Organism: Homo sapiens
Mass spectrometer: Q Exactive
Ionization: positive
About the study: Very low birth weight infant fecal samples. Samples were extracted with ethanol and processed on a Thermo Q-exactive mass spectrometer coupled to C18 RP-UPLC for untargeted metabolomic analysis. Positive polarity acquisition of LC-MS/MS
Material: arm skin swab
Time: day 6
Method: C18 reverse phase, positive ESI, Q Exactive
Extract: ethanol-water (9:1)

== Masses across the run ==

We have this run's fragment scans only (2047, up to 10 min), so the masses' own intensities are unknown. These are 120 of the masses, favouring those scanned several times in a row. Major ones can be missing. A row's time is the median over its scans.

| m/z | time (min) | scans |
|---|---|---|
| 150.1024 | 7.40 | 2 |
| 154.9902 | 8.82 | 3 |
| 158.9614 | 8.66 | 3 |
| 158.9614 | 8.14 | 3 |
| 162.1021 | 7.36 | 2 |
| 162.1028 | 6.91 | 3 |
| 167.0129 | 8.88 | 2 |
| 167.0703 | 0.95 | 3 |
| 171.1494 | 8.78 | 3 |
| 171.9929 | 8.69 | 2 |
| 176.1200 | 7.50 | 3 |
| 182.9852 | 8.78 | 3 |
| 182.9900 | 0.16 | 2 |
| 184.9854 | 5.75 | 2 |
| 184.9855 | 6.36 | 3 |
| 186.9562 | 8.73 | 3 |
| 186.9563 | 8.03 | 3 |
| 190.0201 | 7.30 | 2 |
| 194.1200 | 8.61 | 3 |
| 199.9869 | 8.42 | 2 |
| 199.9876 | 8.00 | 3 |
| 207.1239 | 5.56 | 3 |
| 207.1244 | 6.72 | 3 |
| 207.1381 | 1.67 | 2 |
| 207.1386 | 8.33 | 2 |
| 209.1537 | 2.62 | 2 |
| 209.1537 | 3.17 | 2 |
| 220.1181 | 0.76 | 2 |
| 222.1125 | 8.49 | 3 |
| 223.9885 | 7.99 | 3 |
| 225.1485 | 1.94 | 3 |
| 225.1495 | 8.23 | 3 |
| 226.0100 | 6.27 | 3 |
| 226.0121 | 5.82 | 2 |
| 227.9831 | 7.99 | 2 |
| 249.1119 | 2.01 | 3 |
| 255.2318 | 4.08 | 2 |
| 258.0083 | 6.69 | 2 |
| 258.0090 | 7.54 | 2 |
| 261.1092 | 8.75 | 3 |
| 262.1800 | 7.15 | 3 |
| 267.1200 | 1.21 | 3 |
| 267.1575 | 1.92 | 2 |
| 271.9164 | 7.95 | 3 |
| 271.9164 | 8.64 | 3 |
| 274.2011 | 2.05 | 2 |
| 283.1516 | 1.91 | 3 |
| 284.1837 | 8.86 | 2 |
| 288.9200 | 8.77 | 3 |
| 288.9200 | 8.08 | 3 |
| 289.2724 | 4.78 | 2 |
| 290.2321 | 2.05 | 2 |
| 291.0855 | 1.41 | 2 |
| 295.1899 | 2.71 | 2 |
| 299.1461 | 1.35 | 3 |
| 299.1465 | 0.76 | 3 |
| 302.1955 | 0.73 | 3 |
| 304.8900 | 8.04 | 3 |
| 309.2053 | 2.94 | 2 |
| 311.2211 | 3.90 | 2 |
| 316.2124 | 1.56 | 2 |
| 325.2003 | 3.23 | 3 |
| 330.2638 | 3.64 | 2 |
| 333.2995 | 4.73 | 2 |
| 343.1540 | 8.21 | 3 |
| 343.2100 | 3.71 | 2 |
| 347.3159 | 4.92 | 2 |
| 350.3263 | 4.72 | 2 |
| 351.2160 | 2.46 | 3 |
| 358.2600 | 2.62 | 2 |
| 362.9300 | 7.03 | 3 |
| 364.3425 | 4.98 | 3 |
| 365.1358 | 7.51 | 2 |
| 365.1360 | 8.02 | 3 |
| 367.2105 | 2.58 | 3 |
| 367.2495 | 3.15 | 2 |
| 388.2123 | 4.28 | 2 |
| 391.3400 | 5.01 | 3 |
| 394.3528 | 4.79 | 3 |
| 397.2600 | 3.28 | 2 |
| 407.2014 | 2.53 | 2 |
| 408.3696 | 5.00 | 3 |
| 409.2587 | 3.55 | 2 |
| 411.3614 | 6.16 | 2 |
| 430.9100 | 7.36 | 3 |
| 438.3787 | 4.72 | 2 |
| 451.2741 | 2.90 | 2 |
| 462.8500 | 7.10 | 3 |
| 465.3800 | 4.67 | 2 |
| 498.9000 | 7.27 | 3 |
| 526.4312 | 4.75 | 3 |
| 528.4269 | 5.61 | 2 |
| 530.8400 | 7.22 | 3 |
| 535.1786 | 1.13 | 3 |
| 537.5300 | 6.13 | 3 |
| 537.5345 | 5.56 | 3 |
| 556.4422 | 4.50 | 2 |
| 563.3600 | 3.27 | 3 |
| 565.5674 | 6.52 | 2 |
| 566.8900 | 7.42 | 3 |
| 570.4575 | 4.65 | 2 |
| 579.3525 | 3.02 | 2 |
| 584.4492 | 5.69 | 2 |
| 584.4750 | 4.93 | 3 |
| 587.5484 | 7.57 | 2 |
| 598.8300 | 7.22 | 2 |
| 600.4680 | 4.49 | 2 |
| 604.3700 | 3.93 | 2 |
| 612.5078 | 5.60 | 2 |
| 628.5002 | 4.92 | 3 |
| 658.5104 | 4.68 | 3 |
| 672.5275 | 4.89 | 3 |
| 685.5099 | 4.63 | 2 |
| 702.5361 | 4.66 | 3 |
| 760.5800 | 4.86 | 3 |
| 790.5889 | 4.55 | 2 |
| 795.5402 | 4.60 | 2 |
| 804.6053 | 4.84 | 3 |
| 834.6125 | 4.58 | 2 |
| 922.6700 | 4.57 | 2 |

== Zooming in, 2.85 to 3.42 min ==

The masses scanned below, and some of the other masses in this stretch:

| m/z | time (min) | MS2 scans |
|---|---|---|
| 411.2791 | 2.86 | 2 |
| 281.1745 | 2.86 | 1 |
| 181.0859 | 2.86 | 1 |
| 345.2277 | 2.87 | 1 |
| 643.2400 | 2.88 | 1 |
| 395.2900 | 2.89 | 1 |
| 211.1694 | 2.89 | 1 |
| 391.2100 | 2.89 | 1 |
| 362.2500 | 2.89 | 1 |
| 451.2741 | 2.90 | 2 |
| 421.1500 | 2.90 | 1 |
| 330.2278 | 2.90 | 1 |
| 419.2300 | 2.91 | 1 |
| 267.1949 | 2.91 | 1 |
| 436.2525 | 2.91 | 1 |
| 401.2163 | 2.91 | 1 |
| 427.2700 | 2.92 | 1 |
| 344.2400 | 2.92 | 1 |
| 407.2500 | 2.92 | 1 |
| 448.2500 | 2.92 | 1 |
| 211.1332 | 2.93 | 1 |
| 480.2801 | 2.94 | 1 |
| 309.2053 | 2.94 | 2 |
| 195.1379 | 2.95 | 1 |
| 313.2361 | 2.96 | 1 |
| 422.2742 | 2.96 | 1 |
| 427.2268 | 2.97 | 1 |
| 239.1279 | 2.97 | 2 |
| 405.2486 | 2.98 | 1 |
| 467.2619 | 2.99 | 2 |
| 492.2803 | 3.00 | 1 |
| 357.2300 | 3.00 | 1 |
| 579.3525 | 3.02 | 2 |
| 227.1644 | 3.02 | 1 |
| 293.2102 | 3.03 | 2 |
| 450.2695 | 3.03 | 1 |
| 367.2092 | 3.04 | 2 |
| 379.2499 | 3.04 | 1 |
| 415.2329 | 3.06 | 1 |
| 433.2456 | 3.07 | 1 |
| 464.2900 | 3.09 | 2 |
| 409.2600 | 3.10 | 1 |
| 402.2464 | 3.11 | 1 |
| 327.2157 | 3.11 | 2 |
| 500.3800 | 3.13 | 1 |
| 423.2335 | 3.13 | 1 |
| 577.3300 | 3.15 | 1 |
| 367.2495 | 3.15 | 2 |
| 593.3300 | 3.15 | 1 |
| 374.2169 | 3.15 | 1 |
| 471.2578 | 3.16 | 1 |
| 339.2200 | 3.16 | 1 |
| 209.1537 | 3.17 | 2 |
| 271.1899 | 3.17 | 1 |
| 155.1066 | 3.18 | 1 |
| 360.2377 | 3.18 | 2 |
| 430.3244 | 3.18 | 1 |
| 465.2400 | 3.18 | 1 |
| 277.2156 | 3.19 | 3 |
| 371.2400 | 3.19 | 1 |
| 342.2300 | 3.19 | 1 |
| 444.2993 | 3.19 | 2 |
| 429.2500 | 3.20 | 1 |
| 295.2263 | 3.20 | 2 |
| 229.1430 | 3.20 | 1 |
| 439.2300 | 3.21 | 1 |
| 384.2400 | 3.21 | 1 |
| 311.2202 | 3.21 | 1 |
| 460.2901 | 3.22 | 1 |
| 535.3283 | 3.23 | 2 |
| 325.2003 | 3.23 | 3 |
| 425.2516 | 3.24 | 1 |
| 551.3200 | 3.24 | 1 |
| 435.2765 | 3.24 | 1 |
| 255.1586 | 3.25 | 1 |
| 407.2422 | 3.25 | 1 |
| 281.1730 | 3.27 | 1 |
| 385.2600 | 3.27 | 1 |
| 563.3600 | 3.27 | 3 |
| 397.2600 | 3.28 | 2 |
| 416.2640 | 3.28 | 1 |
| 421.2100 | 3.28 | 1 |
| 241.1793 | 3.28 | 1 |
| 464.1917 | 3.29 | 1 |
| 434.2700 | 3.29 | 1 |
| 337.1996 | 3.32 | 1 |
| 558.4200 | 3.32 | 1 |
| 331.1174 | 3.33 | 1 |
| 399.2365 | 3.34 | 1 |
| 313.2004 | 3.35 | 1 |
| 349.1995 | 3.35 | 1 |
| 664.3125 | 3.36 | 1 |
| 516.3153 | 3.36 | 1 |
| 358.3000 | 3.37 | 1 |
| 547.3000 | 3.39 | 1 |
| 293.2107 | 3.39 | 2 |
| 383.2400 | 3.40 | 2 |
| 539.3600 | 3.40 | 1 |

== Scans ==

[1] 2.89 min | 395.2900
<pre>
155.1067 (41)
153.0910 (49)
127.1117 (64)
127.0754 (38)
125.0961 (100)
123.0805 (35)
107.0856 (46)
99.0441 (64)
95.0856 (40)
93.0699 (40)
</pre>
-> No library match. Candidate ion formulas, none certain: C22H39N2O4+, score 0.43. Small ions: 107.0856 C8H11+, 95.0856 C7H11+, 93.0699 C7H9+.

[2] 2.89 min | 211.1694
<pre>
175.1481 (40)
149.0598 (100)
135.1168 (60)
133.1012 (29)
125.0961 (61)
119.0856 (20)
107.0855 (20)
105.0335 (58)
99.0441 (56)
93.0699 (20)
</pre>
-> Likely formula C13H22O2 ([M+H]+, ion C13H23O2+). Estimated probability 0.91.
Possible structures for C13H22O2 [M+H]+ (probability):
- 0.10 4-(4-hydroxy-2,6,6-trimethylcyclohexen-1-yl)butan-2-one, CC(=O)CCC1=C(C)CC(O)CC1(C)C
- 0.07 C=C1CCC(O)C(C)(C)C1CCC(C)=O
- 0.05 CC(=O)CCC1C2(C)CCC(O2)C1(C)C
- 0.78 something else
Fragment ions:
- m/z 93.0699 C7H9+ loss of C6H14O2
- m/z 99.0441 C5H7O2+ loss of C8H16
- m/z 107.0855 C8H11+ loss of C5H12O2
- m/z 133.1012 C10H13+
- m/z 135.1168 C10H15+ loss of C3H8O2
- m/z 175.1481 C13H19+ loss of 2 H2O

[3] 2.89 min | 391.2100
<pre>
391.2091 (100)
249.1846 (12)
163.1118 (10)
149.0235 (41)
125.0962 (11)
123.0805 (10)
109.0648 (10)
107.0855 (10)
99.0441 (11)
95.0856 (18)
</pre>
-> Ion formula probably C20H32NaO6+. A better scan would help confirm this. Estimated probability 0.68.
Fragment ions:
- m/z 95.0856 C7H11+
- m/z 99.0441 C5H7O2+
- m/z 107.0855 C8H11+
- m/z 109.0648 C7H9O+
- m/z 149.0235 C8H5O3+
- m/z 163.1118 C11H15O+
- m/z 391.2091 precursor

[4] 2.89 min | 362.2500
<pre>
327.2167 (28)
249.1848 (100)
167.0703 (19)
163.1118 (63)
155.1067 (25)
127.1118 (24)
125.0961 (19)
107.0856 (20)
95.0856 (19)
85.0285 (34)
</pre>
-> Likely formula C18H32O6 ([M+NH4]+, ion C18H36NO6+). Estimated probability 0.81.
Fragment ions:
- m/z 85.0285 C4H5O2+
- m/z 95.0856 C7H11+
- m/z 107.0856 C8H11+
- m/z 127.1118 C8H15O+
- m/z 155.1067 C9H15O2+
- m/z 163.1118 C11H15O+
- m/z 167.0703 C9H11O3+
- m/z 249.1848 C16H25O2+
- m/z 327.2167 C18H31O5+ loss of H2O + NH3

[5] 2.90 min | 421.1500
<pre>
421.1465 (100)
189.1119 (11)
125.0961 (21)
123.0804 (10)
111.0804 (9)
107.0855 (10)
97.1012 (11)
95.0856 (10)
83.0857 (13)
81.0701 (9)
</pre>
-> Ion formula probably C19H26NaO9+. Another ion of the same compound would help confirm this. Estimated probability 0.74.
Fragment ions:
- m/z 81.0701 C6H9+
- m/z 83.0857 C6H11+
- m/z 95.0856 C7H11+
- m/z 97.1012 C7H13+
- m/z 107.0855 C8H11+
- m/z 111.0804 C7H11O+
- m/z 189.1119 C9H17O4+
- m/z 421.1465 precursor

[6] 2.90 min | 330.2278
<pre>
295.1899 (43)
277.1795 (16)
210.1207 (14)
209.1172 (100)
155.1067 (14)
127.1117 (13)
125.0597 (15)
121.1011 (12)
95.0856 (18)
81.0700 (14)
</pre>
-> Likely formula C17H28O5 ([M+NH4]+, ion C17H32NO5+). Estimated probability 0.98.
Fragment ions:
- m/z 81.0700 C6H9+
- m/z 95.0856 C7H11+
- m/z 125.0597 C7H9O2+
- m/z 127.1117 C8H15O+
- m/z 155.1067 C9H15O2+ loss of C8H17NO3
- m/z 277.1795 C17H25O3+ loss of 2 H2O + NH3
- m/z 295.1899 C17H27O4+ loss of H2O + NH3

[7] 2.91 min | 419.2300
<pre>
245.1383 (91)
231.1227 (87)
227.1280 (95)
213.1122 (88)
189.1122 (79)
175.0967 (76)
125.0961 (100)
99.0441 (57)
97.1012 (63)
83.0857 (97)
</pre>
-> Ion formula probably C20H35O9+.
Fragment ions:
- m/z 83.0857 C6H11+
- m/z 97.1012 C7H13+
- m/z 99.0441 C5H7O2+
- m/z 175.0967 C8H15O4+
- m/z 189.1122 C9H17O4+
- m/z 213.1122 C11H17O4+
- m/z 227.1280 C12H19O4+ loss of C8H16O5
- m/z 231.1227 C11H19O5+ loss of C9H16O4
- m/z 245.1383 C12H21O5+ loss of C8H14O4

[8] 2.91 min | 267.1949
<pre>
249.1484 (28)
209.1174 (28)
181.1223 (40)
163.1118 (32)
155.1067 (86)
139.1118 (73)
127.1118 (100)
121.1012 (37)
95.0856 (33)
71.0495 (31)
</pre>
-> Likely formula C16H26O3 ([M+H]+, ion C16H27O3+). Estimated probability 0.79.
Fragment ions:
- m/z 71.0495 C4H7O+ loss of C12H20O2
- m/z 95.0856 C7H11+ loss of C9H16O3
- m/z 127.1118 C8H15O+ loss of C8H12O2
- m/z 139.1118 C9H15O+ loss of C7H12O2
- m/z 155.1067 C9H15O2+ loss of C7H12O
- m/z 163.1118 C11H15O+ loss of C5H12O2
- m/z 181.1223 C11H17O2+ loss of C5H10O
- m/z 209.1174 C12H17O3+ loss of C4H10

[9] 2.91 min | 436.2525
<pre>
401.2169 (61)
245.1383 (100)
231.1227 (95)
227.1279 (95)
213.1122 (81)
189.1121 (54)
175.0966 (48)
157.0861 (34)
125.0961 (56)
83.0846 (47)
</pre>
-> Ion formula probably C20H38NO9+.
Fragment ions:
- m/z 83.0846 C6H11+
- m/z 157.0861 C8H13O3+
- m/z 175.0966 C8H15O4+
- m/z 189.1121 C9H17O4+
- m/z 213.1122 C11H17O4+
- m/z 227.1279 C12H19O4+
- m/z 231.1227 C11H19O5+
- m/z 245.1383 C12H21O5+ loss of C8H17NO4
- m/z 401.2169 C20H33O8+ loss of H2O + NH3

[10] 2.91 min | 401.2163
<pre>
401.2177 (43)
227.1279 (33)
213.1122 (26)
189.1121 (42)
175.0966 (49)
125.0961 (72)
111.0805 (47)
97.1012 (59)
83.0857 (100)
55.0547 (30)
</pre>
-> Ion formula probably C20H33O8+. Estimated probability 0.70.
Fragment ions:
- m/z 55.0547 C4H7+
- m/z 83.0857 C6H11+
- m/z 97.1012 C7H13+
- m/z 111.0805 C7H11O+
- m/z 175.0966 C8H15O4+
- m/z 189.1121 C9H17O4+
- m/z 213.1122 C11H17O4+ loss of C9H16O4
- m/z 227.1279 C12H19O4+ loss of C8H14O4
- m/z 401.2177 precursor

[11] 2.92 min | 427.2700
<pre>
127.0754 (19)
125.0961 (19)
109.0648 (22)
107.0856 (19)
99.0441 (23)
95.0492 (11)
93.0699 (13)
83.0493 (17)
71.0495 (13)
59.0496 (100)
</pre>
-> Ion formula probably C23H39O7+. A better scan would help confirm this. Estimated probability 0.74.
Fragment ions:
- m/z 59.0496 C3H7O+
- m/z 71.0495 C4H7O+
- m/z 83.0493 C5H7O+
- m/z 93.0699 C7H9+
- m/z 95.0492 C6H7O+
- m/z 99.0441 C5H7O2+
- m/z 107.0856 C8H11+
- m/z 109.0648 C7H9O+
- m/z 127.0754 C7H11O2+

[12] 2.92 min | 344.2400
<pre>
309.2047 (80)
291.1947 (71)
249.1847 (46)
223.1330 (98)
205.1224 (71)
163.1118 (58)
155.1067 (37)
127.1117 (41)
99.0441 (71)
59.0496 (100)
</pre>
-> Likely formula C18H30O5 ([M+NH4]+, ion C18H34NO5+). A better scan would help confirm this. Estimated probability 0.75.
Fragment ions:
- m/z 59.0496 C3H7O+
- m/z 99.0441 C5H7O2+
- m/z 127.1117 C8H15O+
- m/z 155.1067 C9H15O2+ loss of C9H19NO3
- m/z 163.1118 C11H15O+
- m/z 249.1847 C16H25O2+
- m/z 291.1947 C18H27O3+ loss of 2 H2O + NH3
- m/z 309.2047 C18H29O4+ loss of H2O + NH3

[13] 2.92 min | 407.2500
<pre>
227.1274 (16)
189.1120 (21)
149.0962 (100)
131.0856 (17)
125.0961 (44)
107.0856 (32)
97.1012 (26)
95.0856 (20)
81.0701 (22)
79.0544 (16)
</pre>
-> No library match. Formula: undetermined. Small ions: 131.0856 C10H11+, 107.0856 C8H11+, 97.1012 C7H13+, 95.0856 C7H11+, 81.0701 C6H9+, 79.0544 C6H7+.

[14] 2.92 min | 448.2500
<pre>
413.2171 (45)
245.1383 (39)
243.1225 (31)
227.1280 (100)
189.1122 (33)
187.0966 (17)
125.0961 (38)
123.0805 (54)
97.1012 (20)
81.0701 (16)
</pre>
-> Ion formula probably C21H38NO9+.
Fragment ions:
- m/z 81.0701 C6H9+
- m/z 97.1012 C7H13+
- m/z 187.0966 C9H15O4+
- m/z 189.1122 C9H17O4+
- m/z 227.1280 C12H19O4+
- m/z 243.1225 C12H19O5+
- m/z 245.1383 C12H21O5+
- m/z 413.2171 C21H33O8+ loss of H2O + NH3

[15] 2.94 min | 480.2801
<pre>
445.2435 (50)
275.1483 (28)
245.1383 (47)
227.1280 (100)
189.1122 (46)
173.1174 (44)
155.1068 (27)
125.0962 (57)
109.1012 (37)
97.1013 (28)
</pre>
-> Ion formula probably C22H42NO10+.
Fragment ions:
- m/z 97.1013 C7H13+
- m/z 109.1012 C8H13+
- m/z 155.1068 C9H15O2+
- m/z 173.1174 C9H17O3+
- m/z 189.1122 C9H17O4+
- m/z 227.1280 C12H19O4+
- m/z 245.1383 C12H21O5+
- m/z 275.1483 C13H23O6+
- m/z 445.2435 C22H37O9+ loss of H2O + NH3

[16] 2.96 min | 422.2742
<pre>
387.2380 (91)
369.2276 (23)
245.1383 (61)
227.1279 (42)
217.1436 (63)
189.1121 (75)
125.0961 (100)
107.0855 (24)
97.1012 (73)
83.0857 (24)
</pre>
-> Ion formula probably C20H40NO8+.
Fragment ions:
- m/z 83.0857 C6H11+
- m/z 97.1012 C7H13+
- m/z 107.0855 C8H11+
- m/z 189.1121 C9H17O4+
- m/z 217.1436 C11H21O4+
- m/z 227.1279 C12H19O4+
- m/z 245.1383 C12H21O5+ loss of C8H19NO3
- m/z 369.2276 C20H33O6+ loss of 2 H2O + NH3
- m/z 387.2380 C20H35O7+ loss of H2O + NH3

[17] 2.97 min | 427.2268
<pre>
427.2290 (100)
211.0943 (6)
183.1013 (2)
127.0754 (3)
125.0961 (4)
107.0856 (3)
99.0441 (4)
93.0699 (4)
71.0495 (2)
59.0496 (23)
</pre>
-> Likely formula C20H36O8 ([M+Na]+, ion C20H36NaO8+). Estimated probability 0.88.
Fragment ions:
- m/z 59.0496 C3H7O+
- m/z 71.0495 C4H7O+
- m/z 93.0699 C7H9+
- m/z 99.0441 C5H7O2+
- m/z 107.0856 C8H11+
- m/z 127.0754 C7H11O2+
- m/z 183.1013 C10H15O3+
- m/z 211.0943 C9H16NaO4+
- m/z 427.2290 precursor

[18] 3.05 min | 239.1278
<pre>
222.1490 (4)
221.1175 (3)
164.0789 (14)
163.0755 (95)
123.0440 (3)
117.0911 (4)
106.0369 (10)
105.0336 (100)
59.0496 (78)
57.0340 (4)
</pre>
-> Likely formula C13H18O4 ([M+H]+, ion C13H19O4+). Estimated probability 0.98.
Possible structures for C13H18O4 [M+H]+ (probability):
- 0.10 1-(2-hydroxypropoxy)propan-2-yl benzoate, CC(O)COCC(C)OC(=O)c1ccccc1
- 0.90 something else
Fragment ions:
- m/z 57.0340 C3H5O+ loss of C10H14O3
- m/z 59.0496 C3H7O+ loss of C10H12O3
- m/z 105.0336 C7H5O+ loss of C6H14O3
- m/z 117.0911 C6H13O2+ loss of C7H6O2
- m/z 163.0755 C10H11O2+ loss of C3H8O2

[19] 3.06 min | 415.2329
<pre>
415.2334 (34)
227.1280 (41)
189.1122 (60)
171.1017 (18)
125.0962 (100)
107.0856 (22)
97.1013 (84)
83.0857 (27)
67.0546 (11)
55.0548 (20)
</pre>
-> Composition C21H35O8+; not identified further. Estimated probability 0.94.
Fragment ions:
- m/z 55.0548 C4H7+
- m/z 67.0546 C5H7+
- m/z 83.0857 C6H11+
- m/z 97.1013 C7H13+
- m/z 107.0856 C8H11+
- m/z 171.1017 C9H15O3+
- m/z 189.1122 C9H17O4+
- m/z 227.1280 C12H19O4+ loss of C9H16O4
- m/z 415.2334 precursor

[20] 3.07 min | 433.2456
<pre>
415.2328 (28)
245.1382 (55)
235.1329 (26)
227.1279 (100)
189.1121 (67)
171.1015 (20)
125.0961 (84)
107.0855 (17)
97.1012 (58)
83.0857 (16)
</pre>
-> Ion formula probably C21H37O9+.
Fragment ions:
- m/z 83.0857 C6H11+
- m/z 97.1012 C7H13+
- m/z 107.0855 C8H11+
- m/z 171.1015 C9H15O3+
- m/z 189.1121 C9H17O4+
- m/z 227.1279 C12H19O4+
- m/z 235.1329 C14H19O3+
- m/z 245.1382 C12H21O5+ loss of C9H16O4
- m/z 415.2328 C21H35O8+ loss of H2O

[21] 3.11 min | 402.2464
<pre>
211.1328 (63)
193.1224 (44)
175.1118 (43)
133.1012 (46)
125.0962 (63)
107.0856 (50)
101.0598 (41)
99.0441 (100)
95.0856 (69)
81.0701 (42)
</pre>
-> Composition C20H36NO7+; not identified further. Another ion of the same compound would help confirm this. Estimated probability 0.91.
Fragment ions:
- m/z 81.0701 C6H9+
- m/z 95.0856 C7H11+
- m/z 99.0441 C5H7O2+
- m/z 101.0598 C5H9O2+
- m/z 107.0856 C8H11+
- m/z 133.1012 C10H13+
- m/z 175.1118 C12H15O+
- m/z 193.1224 C12H17O2+
- m/z 211.1328 C12H19O3+ loss of C8H17NO4

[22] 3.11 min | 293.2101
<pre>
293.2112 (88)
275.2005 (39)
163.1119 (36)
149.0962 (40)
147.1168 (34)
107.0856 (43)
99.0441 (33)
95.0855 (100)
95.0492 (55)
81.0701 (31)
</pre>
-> Ion formula probably C18H29O3+. Estimated probability 0.80.
Fragment ions:
- m/z 81.0701 C6H9+
- m/z 95.0492 C6H7O+ loss of C12H22O2
- m/z 95.0855 C7H11+ loss of C11H18O3
- m/z 99.0441 C5H7O2+ loss of C13H22O
- m/z 107.0856 C8H11+ loss of C10H18O3
- m/z 147.1168 C11H15+ loss of C7H14O3
- m/z 149.0962 C10H13O+ loss of C8H16O2
- m/z 163.1119 C11H15O+ loss of C7H14O2
- m/z 275.2005 C18H27O2+ loss of H2O
- m/z 293.2112 precursor

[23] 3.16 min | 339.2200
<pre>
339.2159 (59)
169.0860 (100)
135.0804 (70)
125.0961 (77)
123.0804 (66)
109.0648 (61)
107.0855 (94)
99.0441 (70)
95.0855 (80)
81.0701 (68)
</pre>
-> Composition C19H31O5+; not identified further. Estimated probability 1.00.
Fragment ions:
- m/z 81.0701 C6H9+
- m/z 95.0855 C7H11+
- m/z 99.0441 C5H7O2+
- m/z 107.0855 C8H11+
- m/z 109.0648 C7H9O+
- m/z 135.0804 C9H11O+
- m/z 169.0860 C9H13O3+ loss of C10H18O2
- m/z 339.2159 precursor

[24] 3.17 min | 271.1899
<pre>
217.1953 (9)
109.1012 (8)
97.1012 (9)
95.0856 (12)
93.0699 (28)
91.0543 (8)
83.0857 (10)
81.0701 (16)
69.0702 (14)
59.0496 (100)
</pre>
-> Likely formula C15H26O4 ([M+H]+, ion C15H27O4+). Estimated probability 0.92.
Fragment ions:
- m/z 59.0496 C3H7O+
- m/z 69.0702 C5H9+
- m/z 81.0701 C6H9+ loss of C9H18O4
- m/z 83.0857 C6H11+ loss of C9H16O4
- m/z 91.0543 C7H7+
- m/z 93.0699 C7H9+ loss of C8H18O4
- m/z 95.0856 C7H11+ loss of C8H16O4
- m/z 97.1012 C7H13+ loss of C8H14O4
- m/z 109.1012 C8H13+ loss of C7H14O4

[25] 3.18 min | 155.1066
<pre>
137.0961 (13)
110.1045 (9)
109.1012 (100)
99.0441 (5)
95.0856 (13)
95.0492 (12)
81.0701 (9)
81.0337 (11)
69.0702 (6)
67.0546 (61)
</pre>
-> Composition C9H15O2+; not identified further. Estimated probability 1.00.
Fragment ions:
- m/z 67.0546 C5H7+ loss of C4H8O2
- m/z 69.0702 C5H9+ loss of C4H6O2
- m/z 81.0337 C5H5O+ loss of C4H10O
- m/z 81.0701 C6H9+ loss of C3H6O2
- m/z 95.0492 C6H7O+ loss of C3H8O
- m/z 95.0856 C7H11+ loss of C2H4O2
- m/z 99.0441 C5H7O2+ loss of C4H8
- m/z 109.1012 C8H13+ loss of CH2O2
- m/z 137.0961 C9H13O+ loss of H2O

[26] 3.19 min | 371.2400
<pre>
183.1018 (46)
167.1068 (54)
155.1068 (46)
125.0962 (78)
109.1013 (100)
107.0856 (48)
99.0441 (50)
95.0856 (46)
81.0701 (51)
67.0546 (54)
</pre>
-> Composition C20H35O6+; not identified further. Another ion of the same compound would help confirm this. Estimated probability 0.95.
Fragment ions:
- m/z 67.0546 C5H7+
- m/z 81.0701 C6H9+
- m/z 95.0856 C7H11+
- m/z 99.0441 C5H7O2+
- m/z 107.0856 C8H11+
- m/z 109.1013 C8H13+
- m/z 155.1068 C9H15O2+
- m/z 167.1068 C10H15O2+
- m/z 183.1018 C10H15O3+ loss of C10H20O3

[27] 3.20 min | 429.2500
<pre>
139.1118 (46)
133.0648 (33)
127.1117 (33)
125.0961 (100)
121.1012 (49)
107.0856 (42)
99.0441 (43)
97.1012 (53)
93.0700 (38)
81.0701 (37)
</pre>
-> Composition C22H37O8+; not identified further. Estimated probability 0.98.
Fragment ions:
- m/z 81.0701 C6H9+
- m/z 93.0700 C7H9+
- m/z 97.1012 C7H13+
- m/z 99.0441 C5H7O2+
- m/z 107.0856 C8H11+
- m/z 127.1117 C8H15O+
- m/z 133.0648 C9H9O+
- m/z 139.1118 C9H15O+

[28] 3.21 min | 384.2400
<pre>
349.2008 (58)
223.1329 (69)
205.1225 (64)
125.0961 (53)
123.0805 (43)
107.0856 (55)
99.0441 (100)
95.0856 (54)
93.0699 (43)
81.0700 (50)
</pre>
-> Likely formula C20H30O6 ([M+NH4]+, ion C20H34NO6+). Estimated probability 0.93.
Fragment ions:
- m/z 81.0700 C6H9+
- m/z 93.0699 C7H9+
- m/z 95.0856 C7H11+
- m/z 99.0441 C5H7O2+
- m/z 107.0856 C8H11+
- m/z 205.1225 C13H17O2+ loss of C7H17NO4
- m/z 223.1329 C13H19O3+ loss of C7H15NO3
- m/z 349.2008 C20H29O5+ loss of H2O + NH3

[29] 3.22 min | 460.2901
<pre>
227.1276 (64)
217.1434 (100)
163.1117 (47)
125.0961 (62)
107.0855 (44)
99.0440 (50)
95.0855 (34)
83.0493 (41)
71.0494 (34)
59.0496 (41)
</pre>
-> Likely formula C23H38O8 ([M+NH4]+, ion C23H42NO8+). Estimated probability 0.97.
Fragment ions:
- m/z 59.0496 C3H7O+
- m/z 71.0494 C4H7O+
- m/z 83.0493 C5H7O+
- m/z 95.0855 C7H11+
- m/z 99.0440 C5H7O2+
- m/z 107.0855 C8H11+
- m/z 163.1117 C11H15O+
- m/z 217.1434 C11H21O4+
- m/z 227.1276 C12H19O4+

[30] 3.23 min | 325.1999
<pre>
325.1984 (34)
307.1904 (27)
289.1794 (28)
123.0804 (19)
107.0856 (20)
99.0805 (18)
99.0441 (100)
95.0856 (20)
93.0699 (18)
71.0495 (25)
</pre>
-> Composition C18H29O5+; not identified further. Estimated probability 1.00.
Fragment ions:
- m/z 71.0495 C4H7O+
- m/z 93.0699 C7H9+
- m/z 95.0856 C7H11+
- m/z 99.0441 C5H7O2+
- m/z 99.0805 C6H11O+
- m/z 107.0856 C8H11+
- m/z 289.1794 C18H25O3+ loss of 2 H2O
- m/z 307.1904 C18H27O4+ loss of H2O
- m/z 325.1984 precursor

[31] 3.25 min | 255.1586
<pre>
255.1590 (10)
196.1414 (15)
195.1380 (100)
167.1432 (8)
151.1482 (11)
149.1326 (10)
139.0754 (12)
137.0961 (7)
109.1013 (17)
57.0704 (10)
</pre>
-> Composition C14H23O4+; not identified further. Estimated probability 0.99.
Fragment ions:
- m/z 57.0704 C4H9+ loss of C10H14O4
- m/z 109.1013 C8H13+ loss of C6H10O4
- m/z 137.0961 C9H13O+ loss of C5H10O3
- m/z 139.0754 C8H11O2+ loss of C6H12O2
- m/z 149.1326 C11H17+ loss of C3H6O4
- m/z 151.1482 C11H19+ loss of C3H4O4
- m/z 167.1432 C11H19O+ loss of C3H4O3
- m/z 195.1380 C12H19O2+ loss of C2H4O2
- m/z 255.1590 precursor

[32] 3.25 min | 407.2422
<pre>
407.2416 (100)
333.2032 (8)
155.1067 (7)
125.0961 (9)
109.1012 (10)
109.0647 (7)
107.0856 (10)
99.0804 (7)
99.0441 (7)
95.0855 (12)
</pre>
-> Ion formula probably C21H36NaO6+. Another ion of the same compound would help confirm this. Estimated probability 0.50.
Fragment ions:
- m/z 95.0855 C7H11+
- m/z 99.0441 C5H7O2+
- m/z 99.0804 C6H11O+
- m/z 107.0856 C8H11+
- m/z 109.0647 C7H9O+
- m/z 109.1012 C8H13+
- m/z 155.1067 C9H15O2+
- m/z 407.2416 precursor

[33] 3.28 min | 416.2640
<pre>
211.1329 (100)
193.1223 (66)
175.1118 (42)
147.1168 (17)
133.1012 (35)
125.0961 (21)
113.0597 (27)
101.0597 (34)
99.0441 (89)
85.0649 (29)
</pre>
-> Likely formula C21H34O7 ([M+NH4]+, ion C21H38NO7+). Estimated probability 0.97.
Fragment ions:
- m/z 85.0649 C5H9O+
- m/z 99.0441 C5H7O2+
- m/z 101.0597 C5H9O2+
- m/z 113.0597 C6H9O2+
- m/z 133.1012 C10H13+
- m/z 147.1168 C11H15+
- m/z 175.1118 C12H15O+
- m/z 193.1223 C12H17O2+
- m/z 211.1329 C12H19O3+

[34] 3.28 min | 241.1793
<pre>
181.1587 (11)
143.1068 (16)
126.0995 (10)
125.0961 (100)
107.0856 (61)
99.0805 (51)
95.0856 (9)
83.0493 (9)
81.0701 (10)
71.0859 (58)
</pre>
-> Likely formula C14H24O3 ([M+H]+, ion C14H25O3+). Estimated probability 0.81.
Fragment ions:
- m/z 71.0859 C5H11+ loss of C9H14O3
- m/z 81.0701 C6H9+ loss of C8H16O3
- m/z 83.0493 C5H7O+ loss of C9H18O2
- m/z 95.0856 C7H11+ loss of C7H14O3
- m/z 99.0805 C6H11O+ loss of C8H14O2
- m/z 107.0856 C8H11+ loss of C6H14O3
- m/z 143.1068 C8H15O2+ loss of C6H10O
- m/z 181.1587 C12H21O+ loss of C2H4O2

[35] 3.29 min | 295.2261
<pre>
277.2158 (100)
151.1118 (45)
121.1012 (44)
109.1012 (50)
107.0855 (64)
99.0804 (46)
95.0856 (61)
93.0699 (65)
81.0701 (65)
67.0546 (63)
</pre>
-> Composition C18H31O3+; not identified further. Estimated probability 1.00.
Fragment ions:
- m/z 67.0546 C5H7+
- m/z 81.0701 C6H9+
- m/z 93.0699 C7H9+
- m/z 95.0856 C7H11+
- m/z 99.0804 C6H11O+ loss of C12H20O2
- m/z 107.0855 C8H11+ loss of C10H20O3
- m/z 109.1012 C8H13+ loss of C10H18O3
- m/z 151.1118 C10H15O+ loss of C8H16O2
- m/z 277.2158 C18H29O2+ loss of H2O

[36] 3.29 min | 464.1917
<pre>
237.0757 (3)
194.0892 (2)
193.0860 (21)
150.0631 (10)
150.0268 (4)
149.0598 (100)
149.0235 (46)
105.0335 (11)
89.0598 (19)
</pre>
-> Likely formula C23H26O9 ([M+NH4]+, ion C23H30NO9+). Estimated probability 0.99. Likely class: Benzene and substituted derivatives.
Possible structures for C23H26O9 [M+NH4]+ (probability):
- 0.23 O=C(OCCOCCOC(=O)c1ccccc1C(=O)OCCOCCO)c1ccccc1 (in silico)
- 0.77 something else
Fragment ions:
- m/z 89.0598 C4H9O2+
- m/z 105.0335 C7H5O+
- m/z 149.0235 C8H5O3+
- m/z 149.0598 C9H9O2+
- m/z 193.0860 C11H13O3+

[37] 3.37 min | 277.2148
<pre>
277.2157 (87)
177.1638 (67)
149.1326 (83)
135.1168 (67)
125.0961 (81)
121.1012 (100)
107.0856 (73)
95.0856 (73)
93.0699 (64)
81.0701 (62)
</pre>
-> Composition C18H29O2+; not identified further. Estimated probability 1.00. Likely class: Prenol lipids.
Fragment ions:
- m/z 81.0701 C6H9+ loss of C12H20O2
- m/z 93.0699 C7H9+ loss of C11H20O2
- m/z 95.0856 C7H11+ loss of C11H18O2
- m/z 107.0856 C8H11+ loss of C10H18O2
- m/z 135.1168 C10H15+ loss of C8H14O2
- m/z 149.1326 C11H17+ loss of C7H12O2
- m/z 177.1638 C13H21+ loss of C5H8O2
- m/z 277.2157 precursor

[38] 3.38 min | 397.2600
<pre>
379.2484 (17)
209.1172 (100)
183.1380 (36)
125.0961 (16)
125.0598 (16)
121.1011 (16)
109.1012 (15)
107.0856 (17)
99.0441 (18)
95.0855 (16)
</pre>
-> Likely formula C22H36O6 ([M+H]+, ion C22H37O6+). Estimated probability 0.76.
Fragment ions:
- m/z 95.0855 C7H11+
- m/z 99.0441 C5H7O2+
- m/z 107.0856 C8H11+
- m/z 109.1012 C8H13+
- m/z 125.0598 C7H9O2+
- m/z 183.1380 C11H19O2+
- m/z 209.1172 C12H17O3+ loss of C10H20O3
- m/z 379.2484 C22H35O5+ loss of H2O

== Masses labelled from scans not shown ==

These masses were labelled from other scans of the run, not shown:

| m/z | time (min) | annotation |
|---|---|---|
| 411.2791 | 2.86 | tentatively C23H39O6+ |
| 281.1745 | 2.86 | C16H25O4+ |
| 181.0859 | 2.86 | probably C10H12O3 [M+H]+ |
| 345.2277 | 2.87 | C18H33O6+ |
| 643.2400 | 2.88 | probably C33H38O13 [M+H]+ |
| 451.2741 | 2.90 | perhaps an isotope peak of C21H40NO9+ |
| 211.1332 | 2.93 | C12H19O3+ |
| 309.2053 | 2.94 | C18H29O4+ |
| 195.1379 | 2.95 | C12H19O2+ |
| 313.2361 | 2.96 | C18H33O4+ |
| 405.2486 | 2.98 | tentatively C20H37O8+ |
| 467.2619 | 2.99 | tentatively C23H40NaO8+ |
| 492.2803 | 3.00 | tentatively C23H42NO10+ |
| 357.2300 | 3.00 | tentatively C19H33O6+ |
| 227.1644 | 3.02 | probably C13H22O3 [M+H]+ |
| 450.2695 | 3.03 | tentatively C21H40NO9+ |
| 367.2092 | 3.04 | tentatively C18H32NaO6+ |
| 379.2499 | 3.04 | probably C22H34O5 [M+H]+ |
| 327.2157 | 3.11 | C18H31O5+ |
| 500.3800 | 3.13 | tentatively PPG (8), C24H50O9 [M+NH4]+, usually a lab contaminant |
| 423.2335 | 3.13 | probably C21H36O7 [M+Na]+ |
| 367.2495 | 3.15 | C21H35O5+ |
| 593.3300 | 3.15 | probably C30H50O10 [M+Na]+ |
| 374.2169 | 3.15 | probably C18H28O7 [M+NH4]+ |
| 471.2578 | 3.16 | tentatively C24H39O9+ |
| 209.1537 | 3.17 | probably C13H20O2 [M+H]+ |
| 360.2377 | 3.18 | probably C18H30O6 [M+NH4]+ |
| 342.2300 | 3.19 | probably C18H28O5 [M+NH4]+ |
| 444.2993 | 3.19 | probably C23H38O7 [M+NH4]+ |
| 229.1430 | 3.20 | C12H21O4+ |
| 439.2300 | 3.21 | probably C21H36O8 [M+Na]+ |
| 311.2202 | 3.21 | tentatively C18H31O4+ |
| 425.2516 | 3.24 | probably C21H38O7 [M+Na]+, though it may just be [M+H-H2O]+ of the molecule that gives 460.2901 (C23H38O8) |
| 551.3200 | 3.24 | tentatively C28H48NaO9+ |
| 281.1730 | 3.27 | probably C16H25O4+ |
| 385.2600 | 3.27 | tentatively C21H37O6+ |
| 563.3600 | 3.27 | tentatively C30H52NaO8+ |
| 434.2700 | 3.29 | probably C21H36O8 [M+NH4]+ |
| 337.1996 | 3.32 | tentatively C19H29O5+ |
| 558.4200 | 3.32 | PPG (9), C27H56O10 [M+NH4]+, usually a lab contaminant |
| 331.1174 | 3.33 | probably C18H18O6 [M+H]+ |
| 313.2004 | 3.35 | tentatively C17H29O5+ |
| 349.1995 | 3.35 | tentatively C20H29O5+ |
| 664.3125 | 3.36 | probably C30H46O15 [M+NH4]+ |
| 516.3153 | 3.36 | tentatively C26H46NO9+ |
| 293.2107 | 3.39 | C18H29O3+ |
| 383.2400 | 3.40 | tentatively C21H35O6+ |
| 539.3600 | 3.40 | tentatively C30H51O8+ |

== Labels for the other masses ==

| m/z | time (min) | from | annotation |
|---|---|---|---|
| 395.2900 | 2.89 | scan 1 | unassigned |
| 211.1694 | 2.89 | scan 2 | probably C13H22O2 [M+H]+ |
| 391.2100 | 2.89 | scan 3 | tentatively C20H32NaO6+ |
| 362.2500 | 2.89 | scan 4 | probably C18H32O6 [M+NH4]+ |
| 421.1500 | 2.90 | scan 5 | tentatively C19H26NaO9+ |
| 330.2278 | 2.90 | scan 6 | probably C17H28O5 [M+NH4]+ |
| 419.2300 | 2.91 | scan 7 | tentatively C20H35O9+ |
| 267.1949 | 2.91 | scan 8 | probably C16H26O3 [M+H]+ |
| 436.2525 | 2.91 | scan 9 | tentatively C20H38NO9+ |
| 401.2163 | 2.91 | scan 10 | tentatively C20H33O8+ |
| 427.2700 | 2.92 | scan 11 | tentatively C23H39O7+ |
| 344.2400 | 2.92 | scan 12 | probably C18H30O5 [M+NH4]+ |
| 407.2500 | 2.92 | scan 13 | unassigned |
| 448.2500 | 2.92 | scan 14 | tentatively C21H38NO9+ |
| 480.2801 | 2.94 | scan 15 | tentatively C22H42NO10+ |
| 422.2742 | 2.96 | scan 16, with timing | probably [M+NH4]+ of the molecule that gives 427.2268 (C20H36O8) |
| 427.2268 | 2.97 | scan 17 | probably C20H36O8 [M+Na]+ |
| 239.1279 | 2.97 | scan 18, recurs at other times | probably C13H18O4 [M+H]+ (perhaps background, or a peak's tail) |
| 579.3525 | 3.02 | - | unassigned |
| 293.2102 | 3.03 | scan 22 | tentatively C18H29O3+ |
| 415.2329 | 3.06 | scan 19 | C21H35O8+ |
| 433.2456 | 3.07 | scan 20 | tentatively C21H37O9+ |
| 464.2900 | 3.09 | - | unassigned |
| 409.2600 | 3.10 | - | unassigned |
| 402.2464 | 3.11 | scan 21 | probably C20H36NO7+ |
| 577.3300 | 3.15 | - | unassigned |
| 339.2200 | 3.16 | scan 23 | C19H31O5+ |
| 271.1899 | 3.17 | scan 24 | probably C15H26O4 [M+H]+ |
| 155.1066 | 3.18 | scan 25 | C9H15O2+ |
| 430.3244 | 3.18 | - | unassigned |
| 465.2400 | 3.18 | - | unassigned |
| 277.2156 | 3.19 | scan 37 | C18H29O2+ |
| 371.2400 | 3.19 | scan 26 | probably C20H35O6+ |
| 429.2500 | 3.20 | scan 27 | C22H37O8+ |
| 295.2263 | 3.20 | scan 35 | C18H31O3+ |
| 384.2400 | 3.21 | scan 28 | probably C20H30O6 [M+NH4]+ |
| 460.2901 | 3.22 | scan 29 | probably C23H38O8 [M+NH4]+ |
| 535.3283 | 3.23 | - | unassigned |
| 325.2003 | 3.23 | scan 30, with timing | probably [M+H-H2O]+ of the molecule that gives 360.2377 (C18H30O6) |
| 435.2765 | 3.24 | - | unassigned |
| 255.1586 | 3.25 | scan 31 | C14H23O4+ |
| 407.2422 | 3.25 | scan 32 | tentatively C21H36NaO6+ |
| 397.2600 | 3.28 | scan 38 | probably C22H36O6 [M+H]+ |
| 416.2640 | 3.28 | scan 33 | probably C21H34O7 [M+NH4]+ |
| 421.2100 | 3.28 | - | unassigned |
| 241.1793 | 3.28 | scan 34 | probably C14H24O3 [M+H]+ |
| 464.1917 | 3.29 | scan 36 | probably C23H26O9 [M+NH4]+ |
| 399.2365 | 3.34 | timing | probably [M+H]+ of the molecule that gives 416.2640 (C21H34O7) |
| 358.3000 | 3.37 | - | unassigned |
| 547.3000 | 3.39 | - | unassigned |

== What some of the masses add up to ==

- At 2.97 min, 2 masses probably come from one molecule, C20H36O8: 427.2268 [M+Na]+ and 422.2742 [M+NH4]+.
- At 3.18 min, 2 masses probably come from one molecule, C18H30O6: 360.2377 [M+NH4]+ and 325.2003 [M+H-H2O]+.
- At 3.28 min, 2 masses probably come from one molecule, C21H34O7: 416.2640 [M+NH4]+ and 399.2365 [M+H]+.